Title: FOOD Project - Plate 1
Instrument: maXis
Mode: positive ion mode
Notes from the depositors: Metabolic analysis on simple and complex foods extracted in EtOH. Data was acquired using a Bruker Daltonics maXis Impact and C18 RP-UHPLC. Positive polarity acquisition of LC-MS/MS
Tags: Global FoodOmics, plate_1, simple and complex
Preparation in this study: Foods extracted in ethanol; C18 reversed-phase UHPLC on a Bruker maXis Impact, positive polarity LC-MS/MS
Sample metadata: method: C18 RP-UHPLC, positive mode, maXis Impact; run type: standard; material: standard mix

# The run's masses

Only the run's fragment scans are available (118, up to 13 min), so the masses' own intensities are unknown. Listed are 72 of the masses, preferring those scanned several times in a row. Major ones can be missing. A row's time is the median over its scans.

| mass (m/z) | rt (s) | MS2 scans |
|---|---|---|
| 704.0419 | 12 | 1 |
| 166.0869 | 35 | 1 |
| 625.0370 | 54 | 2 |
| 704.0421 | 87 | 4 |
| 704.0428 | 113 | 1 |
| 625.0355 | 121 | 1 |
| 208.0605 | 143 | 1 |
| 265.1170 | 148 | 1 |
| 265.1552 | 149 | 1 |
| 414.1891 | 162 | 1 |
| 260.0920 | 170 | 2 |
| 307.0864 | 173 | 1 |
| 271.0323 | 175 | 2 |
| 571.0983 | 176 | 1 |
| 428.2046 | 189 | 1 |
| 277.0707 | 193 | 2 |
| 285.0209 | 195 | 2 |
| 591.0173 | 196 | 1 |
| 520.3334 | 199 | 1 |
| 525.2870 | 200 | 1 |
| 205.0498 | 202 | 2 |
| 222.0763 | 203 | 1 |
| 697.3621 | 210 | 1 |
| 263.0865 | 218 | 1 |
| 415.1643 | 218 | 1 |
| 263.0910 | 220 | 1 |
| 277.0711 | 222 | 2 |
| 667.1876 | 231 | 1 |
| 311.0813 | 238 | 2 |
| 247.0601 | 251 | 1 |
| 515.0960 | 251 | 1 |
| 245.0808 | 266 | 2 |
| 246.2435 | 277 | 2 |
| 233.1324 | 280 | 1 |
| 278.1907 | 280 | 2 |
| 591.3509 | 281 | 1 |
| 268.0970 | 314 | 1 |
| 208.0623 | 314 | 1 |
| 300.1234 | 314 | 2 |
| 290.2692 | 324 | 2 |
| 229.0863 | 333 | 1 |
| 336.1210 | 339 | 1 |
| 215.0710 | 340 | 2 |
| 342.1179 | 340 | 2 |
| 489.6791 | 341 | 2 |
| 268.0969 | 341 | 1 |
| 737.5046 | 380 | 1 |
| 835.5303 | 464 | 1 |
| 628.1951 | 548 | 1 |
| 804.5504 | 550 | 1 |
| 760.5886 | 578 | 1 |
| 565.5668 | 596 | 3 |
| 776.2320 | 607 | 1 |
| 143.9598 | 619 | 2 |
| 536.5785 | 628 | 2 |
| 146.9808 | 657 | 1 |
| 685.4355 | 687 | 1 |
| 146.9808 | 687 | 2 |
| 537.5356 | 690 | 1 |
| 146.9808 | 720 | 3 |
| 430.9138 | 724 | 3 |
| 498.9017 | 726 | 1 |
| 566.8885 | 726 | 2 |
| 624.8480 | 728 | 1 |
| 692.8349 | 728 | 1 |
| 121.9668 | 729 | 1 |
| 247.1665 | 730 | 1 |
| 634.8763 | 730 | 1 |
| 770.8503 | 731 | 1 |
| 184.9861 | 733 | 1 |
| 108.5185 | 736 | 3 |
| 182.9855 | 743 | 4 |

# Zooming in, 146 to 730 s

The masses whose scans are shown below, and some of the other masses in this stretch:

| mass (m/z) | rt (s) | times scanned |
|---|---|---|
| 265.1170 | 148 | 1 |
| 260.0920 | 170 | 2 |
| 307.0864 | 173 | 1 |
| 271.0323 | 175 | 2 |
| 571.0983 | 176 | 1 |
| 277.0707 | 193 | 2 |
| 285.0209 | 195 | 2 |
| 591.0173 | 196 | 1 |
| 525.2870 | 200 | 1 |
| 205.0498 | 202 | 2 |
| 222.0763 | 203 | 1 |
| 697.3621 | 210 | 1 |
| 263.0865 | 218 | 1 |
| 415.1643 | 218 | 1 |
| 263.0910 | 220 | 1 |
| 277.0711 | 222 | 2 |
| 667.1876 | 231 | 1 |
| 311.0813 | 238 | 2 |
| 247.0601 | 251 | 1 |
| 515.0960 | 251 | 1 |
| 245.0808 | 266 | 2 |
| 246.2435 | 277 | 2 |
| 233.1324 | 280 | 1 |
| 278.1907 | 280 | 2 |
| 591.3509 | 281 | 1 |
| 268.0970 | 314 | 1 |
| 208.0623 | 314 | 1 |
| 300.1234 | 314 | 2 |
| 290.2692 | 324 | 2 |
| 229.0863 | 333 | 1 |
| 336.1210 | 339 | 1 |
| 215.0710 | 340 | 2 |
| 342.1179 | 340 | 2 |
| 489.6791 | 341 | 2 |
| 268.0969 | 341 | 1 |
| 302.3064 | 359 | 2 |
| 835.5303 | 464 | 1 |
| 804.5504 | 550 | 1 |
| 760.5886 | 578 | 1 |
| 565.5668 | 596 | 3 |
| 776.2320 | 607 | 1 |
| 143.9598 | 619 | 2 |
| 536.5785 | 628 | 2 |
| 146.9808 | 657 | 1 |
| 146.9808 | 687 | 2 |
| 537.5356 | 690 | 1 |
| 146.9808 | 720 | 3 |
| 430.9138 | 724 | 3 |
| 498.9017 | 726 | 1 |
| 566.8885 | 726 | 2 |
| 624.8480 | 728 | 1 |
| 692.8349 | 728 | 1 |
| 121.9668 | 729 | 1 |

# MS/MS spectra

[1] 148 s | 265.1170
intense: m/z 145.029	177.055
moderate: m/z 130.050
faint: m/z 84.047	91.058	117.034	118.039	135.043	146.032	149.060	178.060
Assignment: Ion C13H17N2O4+, likely [M+H]+ of C13H16N2O4; structure open.
Peak formulas, by exact mass: 177.055 C10H9O3+ (loss of C3H8N2O); 149.060 C9H9O2+; 145.029 C9H5O2+; 130.050 C5H8NO3+; 117.034 C8H5O+
Candidates, with the chance of each: COc1cc(C=CC(=O)NCCC(N)=O)ccc1O as [M+H]+ (in silico), p=14%; 2-cyanoethyl (E)-3-(4-hydroxy-3-methoxyphenyl)prop-2-enoate, COc1cc(C=CC(=O)OCCC#N)ccc1O as [M+NH4]+, p=6%; something else, p=80%

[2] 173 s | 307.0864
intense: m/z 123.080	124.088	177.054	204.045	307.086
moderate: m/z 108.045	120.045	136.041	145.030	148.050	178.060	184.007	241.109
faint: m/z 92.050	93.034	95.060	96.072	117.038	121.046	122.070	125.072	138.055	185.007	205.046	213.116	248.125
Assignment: Likely Cc1cc(C)nc(NS(=O)(=O)c2ccc(NC=O)cc2)n1 (C13H14N4O3S, [M+H]+).
Peak formulas, by exact mass: 307.086 C13H15N4O3S+ (precursor); 241.109 C13H13N4O+ (loss of H2O2S); 204.045 C6H10N3O3S+; 184.007 C7H6NO3S+; 148.050 C7H6N3O+; 145.030 C9H5O2+; 138.055 C7H8NO2+; 136.041 C7H6NO2+; 125.072 C6H9N2O+; 124.088 C6H10N3+; 123.080 C6H9N3+•; 120.045 C7H6NO+; 117.038 C5H9OS+; 108.045 C6H6NO+; 95.060 C5H7N2+; 93.034 C6H5O+; 92.050 C6H6N+
Candidates for C13H14N4O3S [M+H]+, with the chance of each: Cc1cc(C)nc(NS(=O)(=O)c2ccc(NC=O)cc2)n1, p=70%; something else, p=30%

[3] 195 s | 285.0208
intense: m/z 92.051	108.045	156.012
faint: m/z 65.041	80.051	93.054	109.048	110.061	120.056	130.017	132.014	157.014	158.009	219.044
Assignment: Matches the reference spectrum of Sulfachloropyridazine. Formula C10H9ClN4O2S, ion [M+H]+, structure Nc1ccc(S(=O)(=O)Nc2ccc(Cl)nn2)cc1. A positional isomer or stereoisomer could give the same spectrum.
Peak formulas, by exact mass: 156.012 C6H6NO2S+; 130.017 C4H5ClN3+; 120.056 C6H6N3+; 110.061 C6H8NO+; 108.045 C6H6NO+; 92.051 C6H6N+; 80.051 C5H6N+

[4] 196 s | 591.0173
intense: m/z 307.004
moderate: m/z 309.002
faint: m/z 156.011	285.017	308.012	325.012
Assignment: Comes out with scan 3, and the two masses fit one molecule, C10H9ClN4O2S, as [M+H]+ there and [2M+Na]+ here. The ion is then C20H18Cl2N8NaO4S2+.

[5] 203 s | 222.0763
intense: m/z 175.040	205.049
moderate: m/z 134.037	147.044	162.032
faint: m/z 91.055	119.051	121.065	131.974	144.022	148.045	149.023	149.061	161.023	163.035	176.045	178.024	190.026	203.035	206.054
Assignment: Composition C11H12NO4+; not identified further.
Peak formulas, by exact mass: 205.049 C11H9O4+ (loss of NH3); 190.026 C10H6O4+•; 175.040 C10H7O3+ (loss of CH5NO); 162.032 C9H6O3+•; 149.061 C9H9O2+ (loss of C2H3NO2); 147.044 C9H7O2+ (loss of C2H5NO2); 134.037 C8H6O2+•; 121.065 C8H9O+; 91.055 C7H7+

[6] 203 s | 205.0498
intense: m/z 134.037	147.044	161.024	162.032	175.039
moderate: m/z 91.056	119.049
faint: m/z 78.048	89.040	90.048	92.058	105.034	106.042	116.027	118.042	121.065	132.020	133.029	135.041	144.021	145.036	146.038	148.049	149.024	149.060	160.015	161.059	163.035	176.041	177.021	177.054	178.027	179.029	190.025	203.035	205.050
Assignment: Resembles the [M+H-H2O]+ spectrum of 6-Formyl-2,3-dimethoxybenzoic acid (COc1ccc(C=O)c(C(=O)O)c1OC, m/z 193.0495); the precursor differs by +C. 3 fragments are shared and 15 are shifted. That gives C11H9O4+. The formula is firmer than the structure.
Peak formulas, by exact mass: 205.050 C11H9O4+ (precursor); 178.027 C9H6O4+•; 175.039 C10H7O3+ (loss of CH2O); 162.032 C9H6O3+•; 161.024 C9H5O3+ (loss of C2H4O); 149.024 C8H5O3+ (loss of C3H4O); 147.044 C9H7O2+ (loss of C2H2O2); 134.037 C8H6O2+•; 133.029 C8H5O2+ (loss of C3H4O2); 121.065 C8H9O+ (loss of C3O3); 119.049 C8H7O+ (loss of C3H2O3); 105.034 C7H5O+; 91.056 C7H7+

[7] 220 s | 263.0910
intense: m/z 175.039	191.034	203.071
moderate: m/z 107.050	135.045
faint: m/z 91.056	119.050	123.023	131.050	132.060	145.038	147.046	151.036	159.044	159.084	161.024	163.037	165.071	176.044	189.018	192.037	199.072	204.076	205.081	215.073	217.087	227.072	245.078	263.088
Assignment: Ion C14H15O5+, likely [M+H]+ of C14H14O5; structure open.
Peak formulas, by exact mass: 217.087 C13H13O3+ (loss of CH2O2); 203.071 C12H11O3+ (loss of C2H4O2); 191.034 C10H7O4+ (loss of C4H8O); 175.039 C10H7O3+ (loss of C4H8O2); 165.071 C13H9+; 161.024 C9H5O3+; 135.045 C8H7O2+; 131.050 C9H7O+; 119.050 C8H7O+; 107.050 C7H7O+

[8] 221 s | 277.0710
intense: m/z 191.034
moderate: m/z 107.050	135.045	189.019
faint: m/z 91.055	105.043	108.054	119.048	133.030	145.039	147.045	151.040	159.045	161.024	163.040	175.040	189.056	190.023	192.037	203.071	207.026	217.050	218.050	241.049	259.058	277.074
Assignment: Composition C14H13O6+; not identified further.
Peak formulas, by exact mass: 277.074 C14H13O6+ (precursor); 217.050 C12H9O4+ (loss of C2H4O2); 191.034 C10H7O4+ (loss of C4H6O2); 163.040 C9H7O3+; 161.024 C9H5O3+; 135.045 C8H7O2+; 107.050 C7H7O+

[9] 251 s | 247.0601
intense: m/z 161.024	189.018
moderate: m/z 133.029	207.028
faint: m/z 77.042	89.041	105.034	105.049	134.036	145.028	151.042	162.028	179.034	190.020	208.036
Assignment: Ion C13H11O5+, likely [M+H]+ of C13H10O5; structure open.
Peak formulas, by exact mass: 179.034 C9H7O4+ (loss of C4H4O); 161.024 C9H5O3+ (loss of C4H6O2); 145.028 C9H5O2+; 133.029 C8H5O2+

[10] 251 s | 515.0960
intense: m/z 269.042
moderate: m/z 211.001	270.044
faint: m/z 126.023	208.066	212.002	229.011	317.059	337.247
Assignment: Elutes with scan 9, and the two masses fit one molecule, C13H10O5, as [M+H]+ there and [2M+Na]+ here. From this scan alone: Formula candidates: C21H24O13P+, score 0.18.

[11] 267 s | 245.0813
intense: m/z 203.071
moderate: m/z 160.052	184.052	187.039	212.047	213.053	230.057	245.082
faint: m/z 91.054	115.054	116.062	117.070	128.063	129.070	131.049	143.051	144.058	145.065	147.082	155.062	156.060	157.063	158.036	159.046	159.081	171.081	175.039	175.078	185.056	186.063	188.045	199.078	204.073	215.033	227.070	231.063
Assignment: Ion C14H13O4+, likely [M+H]+ of C14H12O4; structure open.
Peak formulas, by exact mass: 245.082 C14H13O4+ (precursor); 230.057 C13H10O4+•; 227.070 C14H11O3+ (loss of H2O); 212.047 C13H8O3+•; 203.071 C12H11O3+ (loss of C2H2O); 187.039 C11H7O3+ (loss of C3H6O); 184.052 C12H8O2+•; 175.039 C10H7O3+ (loss of C4H6O); 160.052 C10H8O2+•; 159.081 C11H11O+ (loss of C3H2O3); 159.046 C10H7O2+ (loss of C4H6O2); 145.065 C10H9O+; 131.049 C9H7O+; 128.063 C10H8+•; 117.070 C9H9+; 115.054 C9H7+
Candidates for C14H12O4 [M+H]+, with the chance of each: 7-methoxy-8-[(E)-3-oxobut-1-enyl]chromen-2-one, COc1ccc2ccc(=O)oc2c1C=CC(C)=O, p=12%; Suberenone, COc1cc2oc(=O)ccc2cc1C=CC(C)=O, p=7%; something else, p=81%

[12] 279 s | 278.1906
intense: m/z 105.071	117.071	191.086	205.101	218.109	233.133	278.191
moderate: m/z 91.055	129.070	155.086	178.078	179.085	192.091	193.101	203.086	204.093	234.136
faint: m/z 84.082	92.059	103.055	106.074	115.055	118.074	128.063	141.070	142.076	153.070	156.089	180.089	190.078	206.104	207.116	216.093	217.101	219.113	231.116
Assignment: Composition C20H24N+; not identified further. Class: Dibenzocycloheptenes.
Peak formulas, by exact mass: 278.191 C20H24N+ (precursor); 233.133 C18H17+ (loss of C2H7N); 218.109 C17H14+•; 205.101 C16H13+ (loss of C4H11N); 191.086 C15H11+ (loss of C5H13N); 179.085 C14H11+ (loss of C6H13N); 178.078 C14H10+•; 155.086 C12H11+; 141.070 C11H9+; 129.070 C10H9+; 117.071 C9H9+; 115.055 C9H7+; 105.071 C8H9+; 103.055 C8H7+; 91.055 C7H7+

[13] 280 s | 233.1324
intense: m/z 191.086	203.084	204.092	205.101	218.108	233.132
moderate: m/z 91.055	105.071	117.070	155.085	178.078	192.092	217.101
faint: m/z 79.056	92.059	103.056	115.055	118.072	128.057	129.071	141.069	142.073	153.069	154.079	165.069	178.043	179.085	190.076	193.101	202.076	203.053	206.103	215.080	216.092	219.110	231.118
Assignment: Best ion formula, uncertain: C18H17+. This spectrum alone may not be enough to confirm it.

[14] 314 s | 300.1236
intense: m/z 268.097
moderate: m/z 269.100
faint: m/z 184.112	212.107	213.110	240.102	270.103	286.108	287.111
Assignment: Ion C17H18NO4+, likely [M+H]+ of C17H17NO4; structure open. Class: Coumarins and derivatives.
Peak formulas, by exact mass: 286.108 C16H16NO4+ (loss of CH2); 268.097 C16H14NO3+ (loss of CH4O); 212.107 C14H14NO+ (loss of C3H4O3); 184.112 C13H14N+
Candidates for C17H17NO4 [M+H]+, with the chance of each: COC(=O)c1cc2cc3c4c(c2oc1=O)CCCN4CCC3 (in silico), p=20%; something else, p=80%

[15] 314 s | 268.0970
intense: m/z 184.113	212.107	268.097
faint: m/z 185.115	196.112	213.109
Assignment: Composition C16H14NO3+; not identified further. Class: Coumarins and derivatives.
Peak formulas, by exact mass: 268.097 C16H14NO3+ (precursor); 212.107 C14H14NO+ (loss of C2O2); 196.112 C14H14N+ (loss of C2O3); 184.113 C13H14N+ (loss of C3O3)

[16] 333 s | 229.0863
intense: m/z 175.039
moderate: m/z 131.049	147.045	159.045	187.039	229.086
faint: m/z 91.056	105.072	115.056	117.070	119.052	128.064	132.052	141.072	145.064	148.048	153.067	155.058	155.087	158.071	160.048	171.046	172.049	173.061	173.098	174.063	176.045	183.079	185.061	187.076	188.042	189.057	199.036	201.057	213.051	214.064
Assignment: Ion C14H13O3+, likely [M+H]+ of C14H12O3; structure open.
Peak formulas, by exact mass: 229.086 C14H13O3+ (precursor); 201.057 C12H9O3+ (loss of C2H4); 189.057 C11H9O3+ (loss of C3H4); 187.076 C12H11O2+ (loss of C2H2O); 187.039 C11H7O3+ (loss of C3H6); 185.061 C12H9O2+ (loss of C2H4O); 175.039 C10H7O3+ (loss of C4H6); 173.061 C11H9O2+ (loss of C3H4O); 159.045 C10H7O2+ (loss of C4H6O); 155.087 C12H11+ (loss of C2H2O3); 147.045 C9H7O2+ (loss of C5H6O); 131.049 C9H7O+ (loss of C5H6O2); 117.070 C9H9+; 115.056 C9H7+; 91.056 C7H7+
Candidates for C14H12O3 [M+H]+, with the chance of each: Seselin, CC1(C)C=Cc2c(ccc3ccc(=O)oc23)O1, p=19%; Xanthyletin, CC1(C)C=Cc2cc3ccc(=O)oc3cc2O1, p=11%; something else, p=70%

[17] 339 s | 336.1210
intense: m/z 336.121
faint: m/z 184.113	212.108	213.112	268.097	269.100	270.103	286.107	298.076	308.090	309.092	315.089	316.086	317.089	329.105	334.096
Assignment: Coumarin 314, CCOC(=O)c1cc2cc3c4c(c2oc1=O)CCCN4CCC3; C18H19NO4, [M+Na]+. No standard was run. Class: Coumarins and derivatives.
Peak formulas, by exact mass: 336.121 C18H19NNaO4+ (precursor); 308.090 C16H15NNaO4+ (loss of C2H4); 212.108 C14H14NO+; 184.113 C13H14N+
Candidates for C18H19NO4 [M+Na]+, with the chance of each: Coumarin 314, CCOC(=O)c1cc2cc3c4c(c2oc1=O)CCCN4CCC3, p=93%; something else, p=7%

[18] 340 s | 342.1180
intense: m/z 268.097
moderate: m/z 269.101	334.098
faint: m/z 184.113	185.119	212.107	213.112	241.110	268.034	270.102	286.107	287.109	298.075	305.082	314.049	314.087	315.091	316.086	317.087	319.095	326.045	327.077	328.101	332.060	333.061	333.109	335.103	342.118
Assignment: Formula candidates: C15H20NO8+, score 0.32. Neutral losses: C2H4 to 314.087.

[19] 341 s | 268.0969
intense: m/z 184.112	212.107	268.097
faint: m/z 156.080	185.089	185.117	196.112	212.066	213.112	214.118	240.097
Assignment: Composition C16H14NO3+; not identified further. Class: Coumarins and derivatives.
Peak formulas, by exact mass: 268.097 C16H14NO3+ (precursor); 212.107 C14H14NO+ (loss of C2O2); 184.112 C13H14N+ (loss of C3O3)

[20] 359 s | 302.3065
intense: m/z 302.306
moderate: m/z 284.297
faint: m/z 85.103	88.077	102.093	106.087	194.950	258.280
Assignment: Composition C18H40NO2+; not identified further.
Peak formulas, by exact mass: 302.306 C18H40NO2+ (precursor); 284.297 C18H38NO+ (loss of H2O); 258.280 C16H36NO+ (loss of C2H4O)

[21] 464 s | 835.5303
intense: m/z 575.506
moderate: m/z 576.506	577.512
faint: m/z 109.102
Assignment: Ion C43H80O13P+, likely [M+H]+ of C43H79O13P; structure open.
Peak formulas, by exact mass: 575.506 C37H67O4+; 109.102 C8H13+

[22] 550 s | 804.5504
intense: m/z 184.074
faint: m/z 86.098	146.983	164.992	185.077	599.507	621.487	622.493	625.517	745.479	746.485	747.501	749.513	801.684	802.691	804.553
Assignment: Composition C44H80NNaO8P+; not identified further.
Peak formulas, by exact mass: 804.553 C44H80NNaO8P+ (precursor); 745.479 C41H71NaO8P+ (loss of C3H9N); 146.983 C2H5NaO4P+

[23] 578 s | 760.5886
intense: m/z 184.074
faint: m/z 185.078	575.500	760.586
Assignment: Ion C42H83NO8P+, likely [M+H]+ of C42H82NO8P; structure open.
Peak formulas, by exact mass: 760.586 C42H83NO8P+ (precursor); 184.074 C5H15NO4P+

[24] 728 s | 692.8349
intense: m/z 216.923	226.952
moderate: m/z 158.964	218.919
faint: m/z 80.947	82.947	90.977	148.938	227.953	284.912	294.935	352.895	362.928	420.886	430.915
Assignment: Likely inorganic or metal-containing ion.

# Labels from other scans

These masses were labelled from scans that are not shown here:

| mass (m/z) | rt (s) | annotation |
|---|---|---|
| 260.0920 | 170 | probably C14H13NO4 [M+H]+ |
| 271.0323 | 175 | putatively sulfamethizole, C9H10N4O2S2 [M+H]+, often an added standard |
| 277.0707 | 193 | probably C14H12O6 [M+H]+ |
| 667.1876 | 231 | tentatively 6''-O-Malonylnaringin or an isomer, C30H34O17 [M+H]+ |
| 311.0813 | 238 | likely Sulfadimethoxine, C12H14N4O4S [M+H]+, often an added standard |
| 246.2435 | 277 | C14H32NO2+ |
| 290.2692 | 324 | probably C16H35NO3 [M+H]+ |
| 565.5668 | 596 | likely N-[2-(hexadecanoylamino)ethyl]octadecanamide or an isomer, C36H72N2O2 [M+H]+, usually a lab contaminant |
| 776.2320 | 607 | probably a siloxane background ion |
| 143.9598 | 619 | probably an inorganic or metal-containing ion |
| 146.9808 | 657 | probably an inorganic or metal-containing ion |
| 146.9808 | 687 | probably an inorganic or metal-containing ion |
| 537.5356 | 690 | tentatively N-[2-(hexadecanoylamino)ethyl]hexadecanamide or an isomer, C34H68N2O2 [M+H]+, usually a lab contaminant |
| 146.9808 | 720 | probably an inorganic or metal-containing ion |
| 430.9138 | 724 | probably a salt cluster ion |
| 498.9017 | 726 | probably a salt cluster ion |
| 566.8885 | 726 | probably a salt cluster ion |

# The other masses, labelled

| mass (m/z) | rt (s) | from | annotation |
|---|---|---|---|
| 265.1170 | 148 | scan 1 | probably C13H16N2O4 [M+H]+ |
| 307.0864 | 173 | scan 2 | likely Cc1cc(C)nc(NS(=O)(=O)c2ccc(NC=O)cc2)n1, C13H14N4O3S [M+H]+ |
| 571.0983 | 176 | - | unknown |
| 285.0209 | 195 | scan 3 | putatively Sulfachloropyridazine, C10H9ClN4O2S [M+H]+, often an added standard |
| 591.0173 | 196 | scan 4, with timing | probably [2M+Na]+ of the molecule that gives 285.0209 (putatively Sulfachloropyridazine), often an added standard |
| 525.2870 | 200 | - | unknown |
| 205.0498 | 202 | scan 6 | C11H9O4+ |
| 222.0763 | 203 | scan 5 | C11H12NO4+ |
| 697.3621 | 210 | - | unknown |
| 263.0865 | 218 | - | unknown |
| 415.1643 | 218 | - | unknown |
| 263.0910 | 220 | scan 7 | probably C14H14O5 [M+H]+ |
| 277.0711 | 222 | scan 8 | C14H13O6+ |
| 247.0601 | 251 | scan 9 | probably C13H10O5 [M+H]+ |
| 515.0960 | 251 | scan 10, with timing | probably [2M+Na]+ of the molecule that gives 247.0601 (C13H10O5) |
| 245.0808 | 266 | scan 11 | probably C14H12O4 [M+H]+ |
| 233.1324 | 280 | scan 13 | tentatively C18H17+ |
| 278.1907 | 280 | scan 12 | C20H24N+ |
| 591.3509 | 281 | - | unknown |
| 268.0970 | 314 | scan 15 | C16H14NO3+ |
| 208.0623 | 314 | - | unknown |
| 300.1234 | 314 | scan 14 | probably C17H17NO4 [M+H]+ |
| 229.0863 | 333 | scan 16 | probably C14H12O3 [M+H]+ |
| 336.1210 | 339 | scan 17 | Coumarin 314, C18H19NO4 [M+Na]+, usually a lab contaminant |
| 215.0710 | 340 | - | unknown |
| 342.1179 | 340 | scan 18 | unknown |
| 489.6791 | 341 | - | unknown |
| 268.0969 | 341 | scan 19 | C16H14NO3+ |
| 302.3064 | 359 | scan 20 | C18H40NO2+ |
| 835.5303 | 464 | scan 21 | probably C43H79O13P [M+H]+ |
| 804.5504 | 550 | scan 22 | C44H80NNaO8P+ |
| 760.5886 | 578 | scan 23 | probably C42H82NO8P [M+H]+ |
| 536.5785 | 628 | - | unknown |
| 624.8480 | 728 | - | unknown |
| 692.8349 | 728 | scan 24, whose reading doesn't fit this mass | unknown |
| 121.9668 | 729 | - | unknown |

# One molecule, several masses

- At 195 s, 2 masses probably come from one molecule, putatively Sulfachloropyridazine (C10H9ClN4O2S), often an added standard: 285.0209 [M+H]+ and 591.0173 [2M+Na]+.
- At 251 s, 2 masses probably come from one molecule, C13H10O5: 247.0601 [M+H]+ and 515.0960 [2M+Na]+.